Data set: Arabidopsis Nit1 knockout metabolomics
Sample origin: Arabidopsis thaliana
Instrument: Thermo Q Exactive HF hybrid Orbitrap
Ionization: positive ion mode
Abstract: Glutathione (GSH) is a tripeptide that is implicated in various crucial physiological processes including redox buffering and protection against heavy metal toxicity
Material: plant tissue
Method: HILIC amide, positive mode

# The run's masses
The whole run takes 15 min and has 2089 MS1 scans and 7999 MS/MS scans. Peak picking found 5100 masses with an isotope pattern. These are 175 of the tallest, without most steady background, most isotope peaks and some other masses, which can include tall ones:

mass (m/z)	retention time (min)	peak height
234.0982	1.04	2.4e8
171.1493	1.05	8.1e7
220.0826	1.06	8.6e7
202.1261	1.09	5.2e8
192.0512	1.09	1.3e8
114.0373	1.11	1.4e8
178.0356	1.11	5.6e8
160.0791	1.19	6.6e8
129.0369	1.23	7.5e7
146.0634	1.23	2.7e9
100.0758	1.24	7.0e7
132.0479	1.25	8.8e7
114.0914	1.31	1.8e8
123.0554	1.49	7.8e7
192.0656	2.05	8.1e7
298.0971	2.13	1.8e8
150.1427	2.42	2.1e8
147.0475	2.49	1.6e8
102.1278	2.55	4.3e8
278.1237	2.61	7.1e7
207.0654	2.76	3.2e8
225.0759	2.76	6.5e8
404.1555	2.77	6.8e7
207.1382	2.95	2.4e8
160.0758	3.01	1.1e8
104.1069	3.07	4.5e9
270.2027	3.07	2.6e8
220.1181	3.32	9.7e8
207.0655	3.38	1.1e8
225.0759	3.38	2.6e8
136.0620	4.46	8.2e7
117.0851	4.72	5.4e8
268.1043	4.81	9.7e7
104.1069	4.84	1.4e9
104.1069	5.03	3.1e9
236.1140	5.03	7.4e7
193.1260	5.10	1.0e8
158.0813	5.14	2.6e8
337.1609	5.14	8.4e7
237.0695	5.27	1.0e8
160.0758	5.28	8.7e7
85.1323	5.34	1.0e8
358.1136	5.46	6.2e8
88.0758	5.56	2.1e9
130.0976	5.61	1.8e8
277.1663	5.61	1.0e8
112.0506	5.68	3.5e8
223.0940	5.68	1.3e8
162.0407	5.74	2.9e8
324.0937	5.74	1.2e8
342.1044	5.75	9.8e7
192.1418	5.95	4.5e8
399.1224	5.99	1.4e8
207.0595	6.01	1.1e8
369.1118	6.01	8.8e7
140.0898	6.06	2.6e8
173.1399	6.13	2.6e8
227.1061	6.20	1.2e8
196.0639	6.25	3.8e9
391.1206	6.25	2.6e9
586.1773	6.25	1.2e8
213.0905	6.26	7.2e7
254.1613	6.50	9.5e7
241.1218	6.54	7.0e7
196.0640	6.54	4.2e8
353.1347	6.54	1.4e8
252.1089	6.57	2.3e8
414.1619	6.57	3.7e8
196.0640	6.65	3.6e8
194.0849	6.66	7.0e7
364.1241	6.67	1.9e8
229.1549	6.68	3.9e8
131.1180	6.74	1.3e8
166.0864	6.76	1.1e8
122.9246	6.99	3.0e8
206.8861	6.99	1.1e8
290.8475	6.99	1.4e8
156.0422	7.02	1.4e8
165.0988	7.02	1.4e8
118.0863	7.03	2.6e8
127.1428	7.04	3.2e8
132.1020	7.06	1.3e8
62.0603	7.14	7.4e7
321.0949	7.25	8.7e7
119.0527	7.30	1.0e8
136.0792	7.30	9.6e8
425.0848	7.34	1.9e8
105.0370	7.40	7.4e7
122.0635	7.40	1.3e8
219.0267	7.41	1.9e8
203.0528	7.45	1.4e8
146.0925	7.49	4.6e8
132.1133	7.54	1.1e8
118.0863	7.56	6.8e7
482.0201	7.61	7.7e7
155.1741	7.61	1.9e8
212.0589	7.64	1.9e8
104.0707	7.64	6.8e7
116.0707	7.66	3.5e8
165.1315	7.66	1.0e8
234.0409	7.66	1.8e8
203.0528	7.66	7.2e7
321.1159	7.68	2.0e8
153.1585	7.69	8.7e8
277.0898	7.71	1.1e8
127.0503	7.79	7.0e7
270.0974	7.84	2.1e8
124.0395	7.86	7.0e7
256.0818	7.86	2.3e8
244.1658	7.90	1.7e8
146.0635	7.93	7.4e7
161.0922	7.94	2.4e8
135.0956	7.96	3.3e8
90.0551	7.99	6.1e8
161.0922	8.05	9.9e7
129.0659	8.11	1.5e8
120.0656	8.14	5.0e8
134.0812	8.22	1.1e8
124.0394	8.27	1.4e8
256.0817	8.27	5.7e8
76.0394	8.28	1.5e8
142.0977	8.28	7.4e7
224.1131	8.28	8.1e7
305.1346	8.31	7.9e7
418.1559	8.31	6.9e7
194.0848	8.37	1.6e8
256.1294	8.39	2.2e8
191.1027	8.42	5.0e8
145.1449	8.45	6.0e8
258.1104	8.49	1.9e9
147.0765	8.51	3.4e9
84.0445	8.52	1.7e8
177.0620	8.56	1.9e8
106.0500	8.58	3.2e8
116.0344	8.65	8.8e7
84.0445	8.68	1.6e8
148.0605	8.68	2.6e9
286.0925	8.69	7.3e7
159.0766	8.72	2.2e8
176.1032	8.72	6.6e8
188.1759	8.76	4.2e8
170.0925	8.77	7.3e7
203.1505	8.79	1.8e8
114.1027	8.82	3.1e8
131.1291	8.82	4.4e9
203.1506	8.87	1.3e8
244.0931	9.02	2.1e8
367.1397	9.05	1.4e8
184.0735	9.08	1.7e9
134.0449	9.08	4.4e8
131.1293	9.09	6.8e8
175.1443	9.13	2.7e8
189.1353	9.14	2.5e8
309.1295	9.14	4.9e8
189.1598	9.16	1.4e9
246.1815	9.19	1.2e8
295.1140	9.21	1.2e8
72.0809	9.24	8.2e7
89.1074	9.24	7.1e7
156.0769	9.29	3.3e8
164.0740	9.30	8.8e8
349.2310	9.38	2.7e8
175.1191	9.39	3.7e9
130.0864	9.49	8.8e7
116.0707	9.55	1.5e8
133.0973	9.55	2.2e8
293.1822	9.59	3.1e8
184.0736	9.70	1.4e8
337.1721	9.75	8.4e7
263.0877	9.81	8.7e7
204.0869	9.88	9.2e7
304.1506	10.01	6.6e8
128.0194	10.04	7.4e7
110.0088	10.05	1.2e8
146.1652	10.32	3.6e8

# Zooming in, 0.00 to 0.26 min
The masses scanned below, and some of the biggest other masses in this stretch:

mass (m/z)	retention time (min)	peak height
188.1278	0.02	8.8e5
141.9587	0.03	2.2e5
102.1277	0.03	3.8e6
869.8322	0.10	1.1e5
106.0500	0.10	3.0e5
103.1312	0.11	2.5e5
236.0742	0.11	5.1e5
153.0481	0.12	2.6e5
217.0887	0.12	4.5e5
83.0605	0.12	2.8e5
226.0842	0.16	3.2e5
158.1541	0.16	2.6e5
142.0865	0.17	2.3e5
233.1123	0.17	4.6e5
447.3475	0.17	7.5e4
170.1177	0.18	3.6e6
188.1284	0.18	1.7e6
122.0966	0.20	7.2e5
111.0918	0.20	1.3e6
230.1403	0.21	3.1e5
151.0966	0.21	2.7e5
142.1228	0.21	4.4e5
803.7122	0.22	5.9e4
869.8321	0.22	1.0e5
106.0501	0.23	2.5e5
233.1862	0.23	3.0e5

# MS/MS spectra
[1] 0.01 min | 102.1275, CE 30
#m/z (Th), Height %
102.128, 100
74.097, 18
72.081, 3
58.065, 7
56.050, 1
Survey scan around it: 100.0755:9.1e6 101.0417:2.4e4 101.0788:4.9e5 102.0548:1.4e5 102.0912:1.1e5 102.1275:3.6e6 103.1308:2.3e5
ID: Ion C6H16N+, likely [M+H]+ of C6H15N; structure open. Estimated probability 0.92. Likely class: Organonitrogen compounds.
Chance of each structure for C6H15N [M+H]+: Triethylamine, CCN(CC)CC, p=45%; not listed, p=55%
Peak assignments: m/z 102.128 precursor; m/z 74.097 C4H12N+; m/z 72.081 C4H10N+; m/z 58.065 C3H8N+

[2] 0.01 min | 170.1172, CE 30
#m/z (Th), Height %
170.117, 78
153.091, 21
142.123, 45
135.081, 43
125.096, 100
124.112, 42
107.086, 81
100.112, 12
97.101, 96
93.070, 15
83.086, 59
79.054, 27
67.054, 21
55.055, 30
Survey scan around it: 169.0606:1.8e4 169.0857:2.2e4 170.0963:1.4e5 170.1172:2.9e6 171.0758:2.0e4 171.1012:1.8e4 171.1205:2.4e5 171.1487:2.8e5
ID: The ion is C9H16NO2+. Estimated probability 1.00.
Peak assignments: m/z 170.117 precursor; m/z 153.091 C9H13O2+; m/z 142.123 C8H16NO+; m/z 135.081 C9H11O+; m/z 125.096 C8H13O+; m/z 124.112 C8H14N+; m/z 107.086 C8H11+; m/z 100.112 C6H14N+; m/z 97.101 C7H13+; m/z 93.070 C7H9+; m/z 83.086 C6H11+; m/z 79.054 C6H7+; m/z 67.054 C5H7+; m/z 55.055 C4H7+

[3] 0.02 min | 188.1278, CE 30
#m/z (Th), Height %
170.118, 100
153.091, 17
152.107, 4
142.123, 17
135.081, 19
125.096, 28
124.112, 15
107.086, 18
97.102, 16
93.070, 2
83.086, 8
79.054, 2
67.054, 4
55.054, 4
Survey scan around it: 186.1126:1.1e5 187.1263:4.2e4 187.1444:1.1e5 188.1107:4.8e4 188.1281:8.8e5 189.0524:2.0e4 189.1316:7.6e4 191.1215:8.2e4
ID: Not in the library, but it fragments like Azelaic acid (O=C(O)CCCCCCCC(=O)O) offset by -0.9840 = +HN -O. (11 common, 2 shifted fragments) Ion C9H18NO3+, neutral C9H17NO3. Reads as O replaced by NH (such as acid to amide). The scaffold is a hypothesis.
Peak assignments: m/z 170.118 C9H16NO2+; m/z 153.091 C9H13O2+; m/z 152.107 C9H14NO+; m/z 142.123 C8H16NO+; m/z 135.081 C9H11O+; m/z 125.096 C8H13O+; m/z 124.112 C8H14N+; m/z 107.086 C8H11+; m/z 97.102 C7H13+; m/z 93.070 C7H9+; m/z 83.086 C6H11+; m/z 79.054 C6H7+; m/z 67.054 C5H7+; m/z 55.054 C4H7+

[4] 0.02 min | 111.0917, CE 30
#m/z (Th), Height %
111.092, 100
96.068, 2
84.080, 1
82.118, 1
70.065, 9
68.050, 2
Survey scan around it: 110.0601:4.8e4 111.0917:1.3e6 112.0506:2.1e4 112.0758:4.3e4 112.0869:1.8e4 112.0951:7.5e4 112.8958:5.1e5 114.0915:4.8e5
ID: The ion is C6H11N2+. Estimated probability 1.00.
Peak assignments: m/z 111.092 precursor; m/z 84.080 C5H10N+; m/z 70.065 C4H8N+; m/z 68.050 C4H6N+

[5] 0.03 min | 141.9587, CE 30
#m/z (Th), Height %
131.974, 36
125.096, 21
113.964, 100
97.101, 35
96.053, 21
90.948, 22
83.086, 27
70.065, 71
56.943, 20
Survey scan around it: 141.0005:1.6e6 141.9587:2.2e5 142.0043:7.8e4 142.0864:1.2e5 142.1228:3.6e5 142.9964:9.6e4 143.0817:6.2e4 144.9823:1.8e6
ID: Likely inorganic or metal-containing ion. This scan alone may not settle the call. Estimated probability 0.78. The spectrum may be mixed.

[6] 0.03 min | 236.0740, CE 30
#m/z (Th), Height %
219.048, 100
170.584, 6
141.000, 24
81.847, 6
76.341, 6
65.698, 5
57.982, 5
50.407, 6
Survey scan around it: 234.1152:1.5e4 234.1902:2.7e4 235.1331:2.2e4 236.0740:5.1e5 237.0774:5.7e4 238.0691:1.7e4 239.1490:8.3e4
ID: The ion is C12H14NO2S+. Estimated probability 0.92.
Peak assignments: m/z 219.048 C12H11O2S+; m/z 141.000 C6H5O2S+

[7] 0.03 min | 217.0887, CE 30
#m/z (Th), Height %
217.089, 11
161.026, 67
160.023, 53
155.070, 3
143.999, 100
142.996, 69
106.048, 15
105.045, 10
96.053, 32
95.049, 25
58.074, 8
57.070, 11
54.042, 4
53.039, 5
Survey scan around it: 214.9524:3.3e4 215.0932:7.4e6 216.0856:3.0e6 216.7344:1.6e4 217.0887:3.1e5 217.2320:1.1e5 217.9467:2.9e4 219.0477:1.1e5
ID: Probably not a sample metabolite as such: magnesium adduct ion, MgC4H16N3O4Na+. Estimated probability 0.55.

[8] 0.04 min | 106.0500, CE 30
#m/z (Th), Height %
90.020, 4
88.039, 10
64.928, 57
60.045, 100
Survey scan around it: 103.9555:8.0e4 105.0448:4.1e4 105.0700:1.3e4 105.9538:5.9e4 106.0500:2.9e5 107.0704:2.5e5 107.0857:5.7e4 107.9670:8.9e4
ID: Ion C3H8NO3+, likely [M+H]+ of C3H7NO3; structure open. Estimated probability 0.98. Likely class: Carboxylic acids and derivatives.
Chance of each structure for C3H7NO3 [M+H]+: SERINE, NC(CO)C(=O)O, p=41%; not listed, p=59%
Peak assignments: m/z 88.039 C3H6NO2+; m/z 60.045 C2H6NO+

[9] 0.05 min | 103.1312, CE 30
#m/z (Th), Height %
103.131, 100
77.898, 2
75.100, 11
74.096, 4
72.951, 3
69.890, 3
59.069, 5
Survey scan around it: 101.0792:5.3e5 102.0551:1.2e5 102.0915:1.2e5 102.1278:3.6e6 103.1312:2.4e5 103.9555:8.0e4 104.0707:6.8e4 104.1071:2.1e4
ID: The ion is C6H16N+. The selected precursor is its M+1 isotope peak.

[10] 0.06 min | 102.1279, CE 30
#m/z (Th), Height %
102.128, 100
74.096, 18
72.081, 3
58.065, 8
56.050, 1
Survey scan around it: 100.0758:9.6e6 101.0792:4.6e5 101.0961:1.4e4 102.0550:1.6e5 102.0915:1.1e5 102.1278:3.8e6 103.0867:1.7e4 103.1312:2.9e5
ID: Ion C6H16N+, likely [M+H]+ of C6H15N; structure open. Estimated probability 0.92. Likely class: Organonitrogen compounds.
Chance of each structure for C6H15N [M+H]+: Triethylamine, CCN(CC)CC, p=45%; not listed, p=55%
Peak assignments: m/z 102.128 precursor; m/z 74.096 C4H12N+; m/z 72.081 C4H10N+; m/z 58.065 C3H8N+

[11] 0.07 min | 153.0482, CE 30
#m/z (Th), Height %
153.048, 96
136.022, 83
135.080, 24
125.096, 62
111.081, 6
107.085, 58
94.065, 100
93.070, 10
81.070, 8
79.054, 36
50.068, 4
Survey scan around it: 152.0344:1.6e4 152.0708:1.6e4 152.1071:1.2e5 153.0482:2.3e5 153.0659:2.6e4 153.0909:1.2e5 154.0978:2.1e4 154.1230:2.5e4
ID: [M+H]+ of C7H8N2S; best candidate, uncertain: 1-Phenyl-2-thiourea, NC(=S)Nc1ccccc1. Estimated probability 0.69. Likely class: Benzene and substituted derivatives.
Chance of each structure for C7H8N2S [M+H]+: 1-Phenyl-2-thiourea, NC(=S)Nc1ccccc1, p=69%; not listed, p=31%
Peak assignments: m/z 153.048 precursor; m/z 136.022 C7H6NS+; m/z 94.065 C6H8N+; m/z 93.070 C7H9+; m/z 81.070 C6H9+; m/z 79.054 C6H7+

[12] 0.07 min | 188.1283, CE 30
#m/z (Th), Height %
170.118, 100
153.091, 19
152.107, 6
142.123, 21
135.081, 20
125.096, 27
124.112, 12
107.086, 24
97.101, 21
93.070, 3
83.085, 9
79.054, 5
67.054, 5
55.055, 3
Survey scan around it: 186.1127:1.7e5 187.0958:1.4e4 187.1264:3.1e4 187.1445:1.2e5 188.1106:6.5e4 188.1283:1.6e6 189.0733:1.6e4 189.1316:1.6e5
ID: Ion C9H18NO3+, likely [M+H]+ of C9H17NO3; structure open. Estimated probability 0.98. Likely class: Fatty Acyls.
Chance of each structure for C9H17NO3 [M+H]+: 9-amino-9-oxononanoic acid, NC(=O)CCCCCCCC(=O)O, p=35%; 8-amino-7-oxononanoic acid, CC(N)C(=O)CCCCCC(=O)O, p=7%; 8-amino-2-methyl-8-oxooctanoic acid, CC(CCCCCC(N)=O)C(=O)O, p=5%; not listed, p=53%
Peak assignments: m/z 170.118 C9H16NO2+; m/z 153.091 C9H13O2+; m/z 152.107 C9H14NO+; m/z 142.123 C8H16NO+; m/z 135.081 C9H11O+; m/z 125.096 C8H13O+; m/z 124.112 C8H14N+; m/z 107.086 C8H11+; m/z 97.101 C7H13+; m/z 83.085 C6H11+; m/z 79.054 C6H7+; m/z 67.054 C5H7+

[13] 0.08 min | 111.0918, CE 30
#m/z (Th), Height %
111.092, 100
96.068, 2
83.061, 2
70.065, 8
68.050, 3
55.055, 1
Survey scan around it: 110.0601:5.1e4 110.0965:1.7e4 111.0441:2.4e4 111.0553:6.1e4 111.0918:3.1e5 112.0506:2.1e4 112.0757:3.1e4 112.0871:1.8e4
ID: The ion is C6H11N2+. Estimated probability 1.00.
Peak assignments: m/z 111.092 precursor; m/z 83.061 C4H7N2+; m/z 70.065 C4H8N+; m/z 68.050 C4H6N+; m/z 55.055 C4H7+

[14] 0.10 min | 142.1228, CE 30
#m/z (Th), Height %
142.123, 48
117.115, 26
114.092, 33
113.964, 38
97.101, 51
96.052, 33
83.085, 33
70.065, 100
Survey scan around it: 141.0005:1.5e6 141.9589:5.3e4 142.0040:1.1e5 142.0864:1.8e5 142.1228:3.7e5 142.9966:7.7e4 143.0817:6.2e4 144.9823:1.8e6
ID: The ion is C8H16NO+. Estimated probability 0.99.
Chance of each structure for C8H17NO2 [M+H-H2O]+: Pregabalin, CC(C)CC(CN)CC(=O)O, p=14%; not listed, p=86%
Peak assignments: m/z 142.123 precursor; m/z 114.092 C6H12NO+; m/z 97.101 C7H13+; m/z 83.085 C6H11+; m/z 70.065 C4H8N+

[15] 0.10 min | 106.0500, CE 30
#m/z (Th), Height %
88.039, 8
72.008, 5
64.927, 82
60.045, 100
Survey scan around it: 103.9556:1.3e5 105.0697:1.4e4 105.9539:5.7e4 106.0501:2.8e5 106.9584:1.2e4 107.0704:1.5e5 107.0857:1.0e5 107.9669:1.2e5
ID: Ion C3H8NO3+, likely [M+H]+ of C3H7NO3; structure open. Estimated probability 0.97. Likely class: Carboxylic acids and derivatives.
Chance of each structure for C3H7NO3 [M+H]+: SERINE, NC(CO)C(=O)O, p=40%; not listed, p=60%
Peak assignments: m/z 88.039 C3H6NO2+; m/z 72.008 C2H2NO2+; m/z 60.045 C2H6NO+

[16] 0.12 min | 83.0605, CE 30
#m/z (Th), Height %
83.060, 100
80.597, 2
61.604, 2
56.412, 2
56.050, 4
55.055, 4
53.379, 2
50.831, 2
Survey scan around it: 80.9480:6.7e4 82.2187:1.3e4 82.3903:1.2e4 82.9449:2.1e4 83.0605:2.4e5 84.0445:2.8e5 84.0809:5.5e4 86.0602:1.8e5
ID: Ion C4H7N2+, likely [M+H]+ of C4H6N2; structure open.

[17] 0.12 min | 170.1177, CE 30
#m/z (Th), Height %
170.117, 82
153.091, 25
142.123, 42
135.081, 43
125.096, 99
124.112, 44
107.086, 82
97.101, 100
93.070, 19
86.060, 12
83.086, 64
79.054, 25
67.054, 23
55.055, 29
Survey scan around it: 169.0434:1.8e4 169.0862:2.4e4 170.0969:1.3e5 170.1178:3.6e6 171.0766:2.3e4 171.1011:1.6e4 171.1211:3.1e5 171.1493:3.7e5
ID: The ion is C9H16NO2+. Estimated probability 1.00.
Peak assignments: m/z 170.117 precursor; m/z 153.091 C9H13O2+; m/z 142.123 C8H16NO+; m/z 135.081 C9H11O+; m/z 125.096 C8H13O+; m/z 124.112 C8H14N+; m/z 107.086 C8H11+; m/z 97.101 C7H13+; m/z 93.070 C7H9+; m/z 86.060 C4H8NO+; m/z 83.086 C6H11+; m/z 79.054 C6H7+; m/z 67.054 C5H7+; m/z 55.055 C4H7+

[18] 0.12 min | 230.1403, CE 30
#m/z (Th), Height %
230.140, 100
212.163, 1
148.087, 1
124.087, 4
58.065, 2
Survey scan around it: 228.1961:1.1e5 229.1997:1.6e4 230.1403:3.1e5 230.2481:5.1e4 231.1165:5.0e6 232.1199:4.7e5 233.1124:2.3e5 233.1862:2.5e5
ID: Tentative composition C12H16N5+. Estimated probability 0.62.
Peak assignments: m/z 230.140 precursor; m/z 148.087 C8H10N3+; m/z 124.087 C6H10N3+; m/z 58.065 C3H8N+

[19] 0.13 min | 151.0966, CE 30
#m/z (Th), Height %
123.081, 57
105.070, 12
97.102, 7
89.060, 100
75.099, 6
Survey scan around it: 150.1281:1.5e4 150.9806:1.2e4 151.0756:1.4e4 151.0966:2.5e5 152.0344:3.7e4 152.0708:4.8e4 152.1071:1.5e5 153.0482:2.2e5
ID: Ion C6H15O4+, likely [M+H]+ of C6H14O4; structure open. Estimated probability 0.82.
Chance of each structure for C6H14O4 [M+H]+: Triethylene glycol, OCCOCCOCCO, p=37%; not listed, p=63%
Peak assignments: m/z 89.060 C4H9O2+

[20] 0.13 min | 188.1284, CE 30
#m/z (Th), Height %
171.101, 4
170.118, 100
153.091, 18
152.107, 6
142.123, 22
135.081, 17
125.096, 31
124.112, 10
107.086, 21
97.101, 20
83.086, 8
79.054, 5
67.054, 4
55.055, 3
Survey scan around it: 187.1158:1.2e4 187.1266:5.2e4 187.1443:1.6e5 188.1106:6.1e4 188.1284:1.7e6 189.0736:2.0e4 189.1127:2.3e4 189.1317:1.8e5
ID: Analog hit: Azelaic acid | O=C(O)CCCCCCCC(=O)O | [M+H]+ | delta -0.9840 | +HN -O. (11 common, 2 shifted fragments) Ion C9H18NO3+, neutral C9H17NO3. Reads as O replaced by NH (such as acid to amide). Treat the relationship as a lead only.
Peak assignments: m/z 171.101 C9H15O3+; m/z 170.118 C9H16NO2+; m/z 153.091 C9H13O2+; m/z 152.107 C9H14NO+; m/z 142.123 C8H16NO+; m/z 135.081 C9H11O+; m/z 125.096 C8H13O+; m/z 124.112 C8H14N+; m/z 107.086 C8H11+; m/z 97.101 C7H13+; m/z 83.086 C6H11+; m/z 79.054 C6H7+; m/z 67.054 C5H7+; m/z 55.055 C4H7+

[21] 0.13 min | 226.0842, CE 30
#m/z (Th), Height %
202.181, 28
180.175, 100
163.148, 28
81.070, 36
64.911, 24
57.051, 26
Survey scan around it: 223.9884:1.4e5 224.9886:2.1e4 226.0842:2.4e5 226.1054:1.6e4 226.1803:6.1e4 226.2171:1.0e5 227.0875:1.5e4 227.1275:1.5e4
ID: The ion is C9H17KNO3+. Another ion of the same compound would help confirm this.

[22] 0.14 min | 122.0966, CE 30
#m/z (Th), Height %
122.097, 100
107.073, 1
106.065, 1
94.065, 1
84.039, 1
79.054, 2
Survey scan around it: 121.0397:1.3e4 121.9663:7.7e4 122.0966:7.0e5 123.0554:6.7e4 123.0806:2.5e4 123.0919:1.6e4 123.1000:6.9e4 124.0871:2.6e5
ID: Ion C8H12N+, likely [M+H]+ of C8H11N; structure open. Estimated probability 0.97.
Chance of each structure for C8H11N [M+H]+: 2,5-Xylidine, Cc1ccc(C)c(N)c1, p=34%; 5-Ethyl-2-methylpyridine, CCc1ccc(C)nc1, p=9%; 2,4-Dimethylaniline, Cc1ccc(N)c(C)c1, p=6%; not listed, p=51%
Peak assignments: m/z 122.097 precursor; m/z 107.073 C7H9N+•; m/z 106.065 C7H8N+; m/z 94.065 C6H8N+; m/z 79.054 C6H7+

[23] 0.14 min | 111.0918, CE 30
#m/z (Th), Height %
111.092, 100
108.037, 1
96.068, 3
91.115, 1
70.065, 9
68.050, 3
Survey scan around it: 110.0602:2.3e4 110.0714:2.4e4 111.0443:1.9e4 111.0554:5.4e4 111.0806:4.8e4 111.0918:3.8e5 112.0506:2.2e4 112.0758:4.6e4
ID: The ion is C6H11N2+. Estimated probability 1.00.
Peak assignments: m/z 111.092 precursor; m/z 70.065 C4H8N+; m/z 68.050 C4H6N+

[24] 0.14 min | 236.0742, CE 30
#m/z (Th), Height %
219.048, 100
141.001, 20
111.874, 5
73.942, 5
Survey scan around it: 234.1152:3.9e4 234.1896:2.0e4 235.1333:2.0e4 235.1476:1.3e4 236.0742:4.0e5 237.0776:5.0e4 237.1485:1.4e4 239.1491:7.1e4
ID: Tentative composition C12H14NO2S+. Estimated probability 0.81.
Peak assignments: m/z 219.048 C12H11O2S+; m/z 141.001 C6H5O2S+

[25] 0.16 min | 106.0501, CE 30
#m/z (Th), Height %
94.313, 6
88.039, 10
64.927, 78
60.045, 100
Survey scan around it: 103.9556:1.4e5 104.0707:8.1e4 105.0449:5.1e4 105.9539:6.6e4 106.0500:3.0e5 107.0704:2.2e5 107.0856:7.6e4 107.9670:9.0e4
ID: Ion C3H8NO3+, likely [M+H]+ of C3H7NO3; structure open. Estimated probability 0.97. Likely class: Carboxylic acids and derivatives.
Chance of each structure for C3H7NO3 [M+H]+: SERINE, NC(CO)C(=O)O, p=41%; not listed, p=59%
Peak assignments: m/z 88.039 C3H6NO2+; m/z 60.045 C2H6NO+

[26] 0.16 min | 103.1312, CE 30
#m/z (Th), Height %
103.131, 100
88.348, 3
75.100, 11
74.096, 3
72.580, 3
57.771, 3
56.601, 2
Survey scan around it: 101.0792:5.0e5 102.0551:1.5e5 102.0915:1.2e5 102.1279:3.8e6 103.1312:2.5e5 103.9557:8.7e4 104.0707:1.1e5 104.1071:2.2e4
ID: The ion is C6H16N+. The selected precursor is its M+1 isotope peak.

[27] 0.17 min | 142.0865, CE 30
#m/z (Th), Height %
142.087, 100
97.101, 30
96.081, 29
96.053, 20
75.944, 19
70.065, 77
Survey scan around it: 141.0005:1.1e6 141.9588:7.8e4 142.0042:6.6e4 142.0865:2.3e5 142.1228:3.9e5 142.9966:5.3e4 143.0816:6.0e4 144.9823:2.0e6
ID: The ion is C7H12NO2+. Estimated probability 0.99.
Chance of each structure for C7H11NO2 [M+H]+: 3,5,6-trimethyl-3,4-dihydro-1,4-oxazin-2-one, CC1=C(C)OC(=O)C(C)N1, p=6%; 1-pyrrolidin-2-ylpropane-1,2-dione, CC(=O)C(=O)C1CCCN1, p=4%; 3-hydroxy-1-[(2S)-pyrrolidin-2-yl]prop-2-en-1-one, O=C(C=CO)C1CCCN1, p=3%; not listed, p=87%
Peak assignments: m/z 142.087 precursor; m/z 96.081 C6H10N+; m/z 70.065 C4H8N+

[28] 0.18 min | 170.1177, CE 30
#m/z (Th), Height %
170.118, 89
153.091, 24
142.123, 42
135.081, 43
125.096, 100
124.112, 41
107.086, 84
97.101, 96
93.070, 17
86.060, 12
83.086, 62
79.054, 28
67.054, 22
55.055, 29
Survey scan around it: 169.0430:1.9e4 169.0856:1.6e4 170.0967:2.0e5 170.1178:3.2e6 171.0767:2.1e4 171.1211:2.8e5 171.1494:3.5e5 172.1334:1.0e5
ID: The ion is C9H16NO2+. Estimated probability 1.00.
Peak assignments: m/z 170.118 precursor; m/z 153.091 C9H13O2+; m/z 142.123 C8H16NO+; m/z 135.081 C9H11O+; m/z 125.096 C8H13O+; m/z 124.112 C8H14N+; m/z 107.086 C8H11+; m/z 97.101 C7H13+; m/z 93.070 C7H9+; m/z 86.060 C4H8NO+; m/z 83.086 C6H11+; m/z 79.054 C6H7+; m/z 67.054 C5H7+; m/z 55.055 C4H7+

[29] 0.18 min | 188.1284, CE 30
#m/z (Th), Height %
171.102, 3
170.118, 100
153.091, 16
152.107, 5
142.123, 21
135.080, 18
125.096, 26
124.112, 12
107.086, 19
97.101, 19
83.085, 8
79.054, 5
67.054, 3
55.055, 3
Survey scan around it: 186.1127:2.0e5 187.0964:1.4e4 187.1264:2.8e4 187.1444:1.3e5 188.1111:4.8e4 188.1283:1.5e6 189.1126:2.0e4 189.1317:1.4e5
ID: Ion C9H18NO3+, likely [M+H]+ of C9H17NO3; structure open. Estimated probability 0.98. Likely class: Fatty Acyls.
Chance of each structure for C9H17NO3 [M+H]+: 9-amino-9-oxononanoic acid, NC(=O)CCCCCCCC(=O)O, p=35%; 8-amino-7-oxononanoic acid, CC(N)C(=O)CCCCCC(=O)O, p=7%; 8-amino-2-methyl-8-oxooctanoic acid, CC(CCCCCC(N)=O)C(=O)O, p=5%; not listed, p=53%
Peak assignments: m/z 170.118 C9H16NO2+; m/z 153.091 C9H13O2+; m/z 152.107 C9H14NO+; m/z 142.123 C8H16NO+; m/z 135.080 C9H11O+; m/z 125.096 C8H13O+; m/z 124.112 C8H14N+; m/z 107.086 C8H11+; m/z 97.101 C7H13+; m/z 83.085 C6H11+; m/z 79.054 C6H7+

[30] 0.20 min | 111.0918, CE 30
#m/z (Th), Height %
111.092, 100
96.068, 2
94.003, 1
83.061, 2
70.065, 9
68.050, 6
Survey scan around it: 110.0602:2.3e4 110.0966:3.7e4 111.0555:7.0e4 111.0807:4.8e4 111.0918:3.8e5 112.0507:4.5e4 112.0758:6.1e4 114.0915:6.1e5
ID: The ion is C6H11N2+. Estimated probability 1.00.
Peak assignments: m/z 111.092 precursor; m/z 83.061 C4H7N2+; m/z 70.065 C4H8N+; m/z 68.050 C4H6N+

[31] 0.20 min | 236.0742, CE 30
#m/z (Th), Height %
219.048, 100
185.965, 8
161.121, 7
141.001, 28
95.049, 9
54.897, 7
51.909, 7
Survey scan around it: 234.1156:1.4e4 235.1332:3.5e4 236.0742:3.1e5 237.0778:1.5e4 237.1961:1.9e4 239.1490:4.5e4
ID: [M+NH4]+ of C12H10O2S: Diphenylsulfone, O=S(=O)(c1ccccc1)c1ccccc1. Estimated probability 0.94. Likely class: Benzene and substituted derivatives.
Chance of each structure for C12H10O2S [M+NH4]+: Diphenylsulfone, O=S(=O)(c1ccccc1)c1ccccc1, p=94%; not listed, p=6%
Peak assignments: m/z 219.048 C12H11O2S+; m/z 141.001 C6H5O2S+ from *S(=O)(=O)c1ccccc1; m/z 95.049 C6H7O+

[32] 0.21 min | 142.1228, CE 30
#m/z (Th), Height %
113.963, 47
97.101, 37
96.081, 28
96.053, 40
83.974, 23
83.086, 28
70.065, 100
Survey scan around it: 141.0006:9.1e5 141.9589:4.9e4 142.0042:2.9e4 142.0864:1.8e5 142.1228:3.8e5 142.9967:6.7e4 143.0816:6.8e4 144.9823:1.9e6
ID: The ion is C8H16NO+. Estimated probability 0.99.
Chance of each structure for C8H17NO2 [M+H-H2O]+: Pregabalin, CC(C)CC(CN)CC(=O)O, p=14%; not listed, p=86%
Peak assignments: m/z 97.101 C7H13+; m/z 96.081 C6H10N+; m/z 83.086 C6H11+; m/z 70.065 C4H8N+

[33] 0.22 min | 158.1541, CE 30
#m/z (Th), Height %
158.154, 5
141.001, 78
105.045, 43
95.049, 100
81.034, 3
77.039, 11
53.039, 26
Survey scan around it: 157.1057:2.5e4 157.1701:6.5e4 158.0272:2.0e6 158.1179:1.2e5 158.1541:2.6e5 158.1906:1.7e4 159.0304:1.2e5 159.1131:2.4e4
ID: Tentative composition C9H20NO+. This spectrum alone may not be enough to confirm it. Much of the strong signal is not assigned to this ion. The spectrum may be mixed.

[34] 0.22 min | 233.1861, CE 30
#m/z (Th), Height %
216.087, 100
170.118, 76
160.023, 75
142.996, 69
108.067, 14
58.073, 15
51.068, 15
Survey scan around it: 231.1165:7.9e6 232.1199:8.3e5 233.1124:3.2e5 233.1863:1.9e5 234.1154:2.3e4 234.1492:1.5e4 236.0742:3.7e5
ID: Tentative composition C11H25N2O3+. Much of the strong signal is not assigned to this ion. The spectrum may be mixed.

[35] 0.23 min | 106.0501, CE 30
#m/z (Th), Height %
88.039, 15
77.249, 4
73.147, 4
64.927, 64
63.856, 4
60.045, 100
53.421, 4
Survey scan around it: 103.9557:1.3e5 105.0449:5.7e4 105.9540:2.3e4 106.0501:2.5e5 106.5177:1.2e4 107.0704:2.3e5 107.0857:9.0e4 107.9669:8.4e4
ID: Ion C3H8NO3+, likely [M+H]+ of C3H7NO3; structure open. Estimated probability 0.98. Likely class: Carboxylic acids and derivatives.
Chance of each structure for C3H7NO3 [M+H]+: SERINE, NC(CO)C(=O)O, p=41%; not listed, p=59%
Peak assignments: m/z 88.039 C3H6NO2+; m/z 60.045 C2H6NO+

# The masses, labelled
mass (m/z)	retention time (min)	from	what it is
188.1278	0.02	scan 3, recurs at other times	C9H18NO3+ (perhaps background, or a peak's tail)
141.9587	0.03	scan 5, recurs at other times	probably an inorganic or metal-containing ion (perhaps background, or a peak's tail)
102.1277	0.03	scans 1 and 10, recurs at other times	probably C6H15N [M+H]+ (perhaps background, or a peak's tail)
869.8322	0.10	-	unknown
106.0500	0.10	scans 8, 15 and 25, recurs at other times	probably C3H7NO3 [M+H]+ (perhaps background, or a peak's tail)
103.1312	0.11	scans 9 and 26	perhaps an isotope peak of C6H16N+
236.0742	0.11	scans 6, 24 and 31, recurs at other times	Diphenylsulfone, C12H10O2S [M+NH4]+, usually a lab contaminant (perhaps background, or a peak's tail)
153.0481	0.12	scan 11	tentatively 1-Phenyl-2-thiourea, C7H8N2S [M+H]+
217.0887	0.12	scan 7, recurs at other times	probably a magnesium adduct ion (perhaps background, or a peak's tail)
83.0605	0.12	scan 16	probably C4H6N2 [M+H]+
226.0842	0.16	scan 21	probably C9H17KNO3+
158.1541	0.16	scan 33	tentatively C9H20NO+ (the spectrum may be mixed)
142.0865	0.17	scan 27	C7H12NO2+
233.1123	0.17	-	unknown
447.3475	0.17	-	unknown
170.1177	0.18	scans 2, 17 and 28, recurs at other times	C9H16NO2+ (perhaps background, or a peak's tail)
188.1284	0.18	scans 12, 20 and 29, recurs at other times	probably C9H17NO3 [M+H]+ (perhaps background, or a peak's tail)
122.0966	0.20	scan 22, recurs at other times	probably C8H11N [M+H]+ (perhaps background, or a peak's tail)
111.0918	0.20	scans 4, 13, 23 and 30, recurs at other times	C6H11N2+ (perhaps background, or a peak's tail)
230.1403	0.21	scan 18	tentatively C12H16N5+
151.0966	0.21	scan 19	probably C6H14O4 [M+H]+
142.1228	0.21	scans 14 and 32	C8H16NO+
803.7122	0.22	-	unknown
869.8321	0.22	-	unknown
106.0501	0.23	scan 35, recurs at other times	probably C3H7NO3 [M+H]+ (perhaps background, or a peak's tail)
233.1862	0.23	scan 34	tentatively C11H25N2O3+ (the spectrum may be mixed)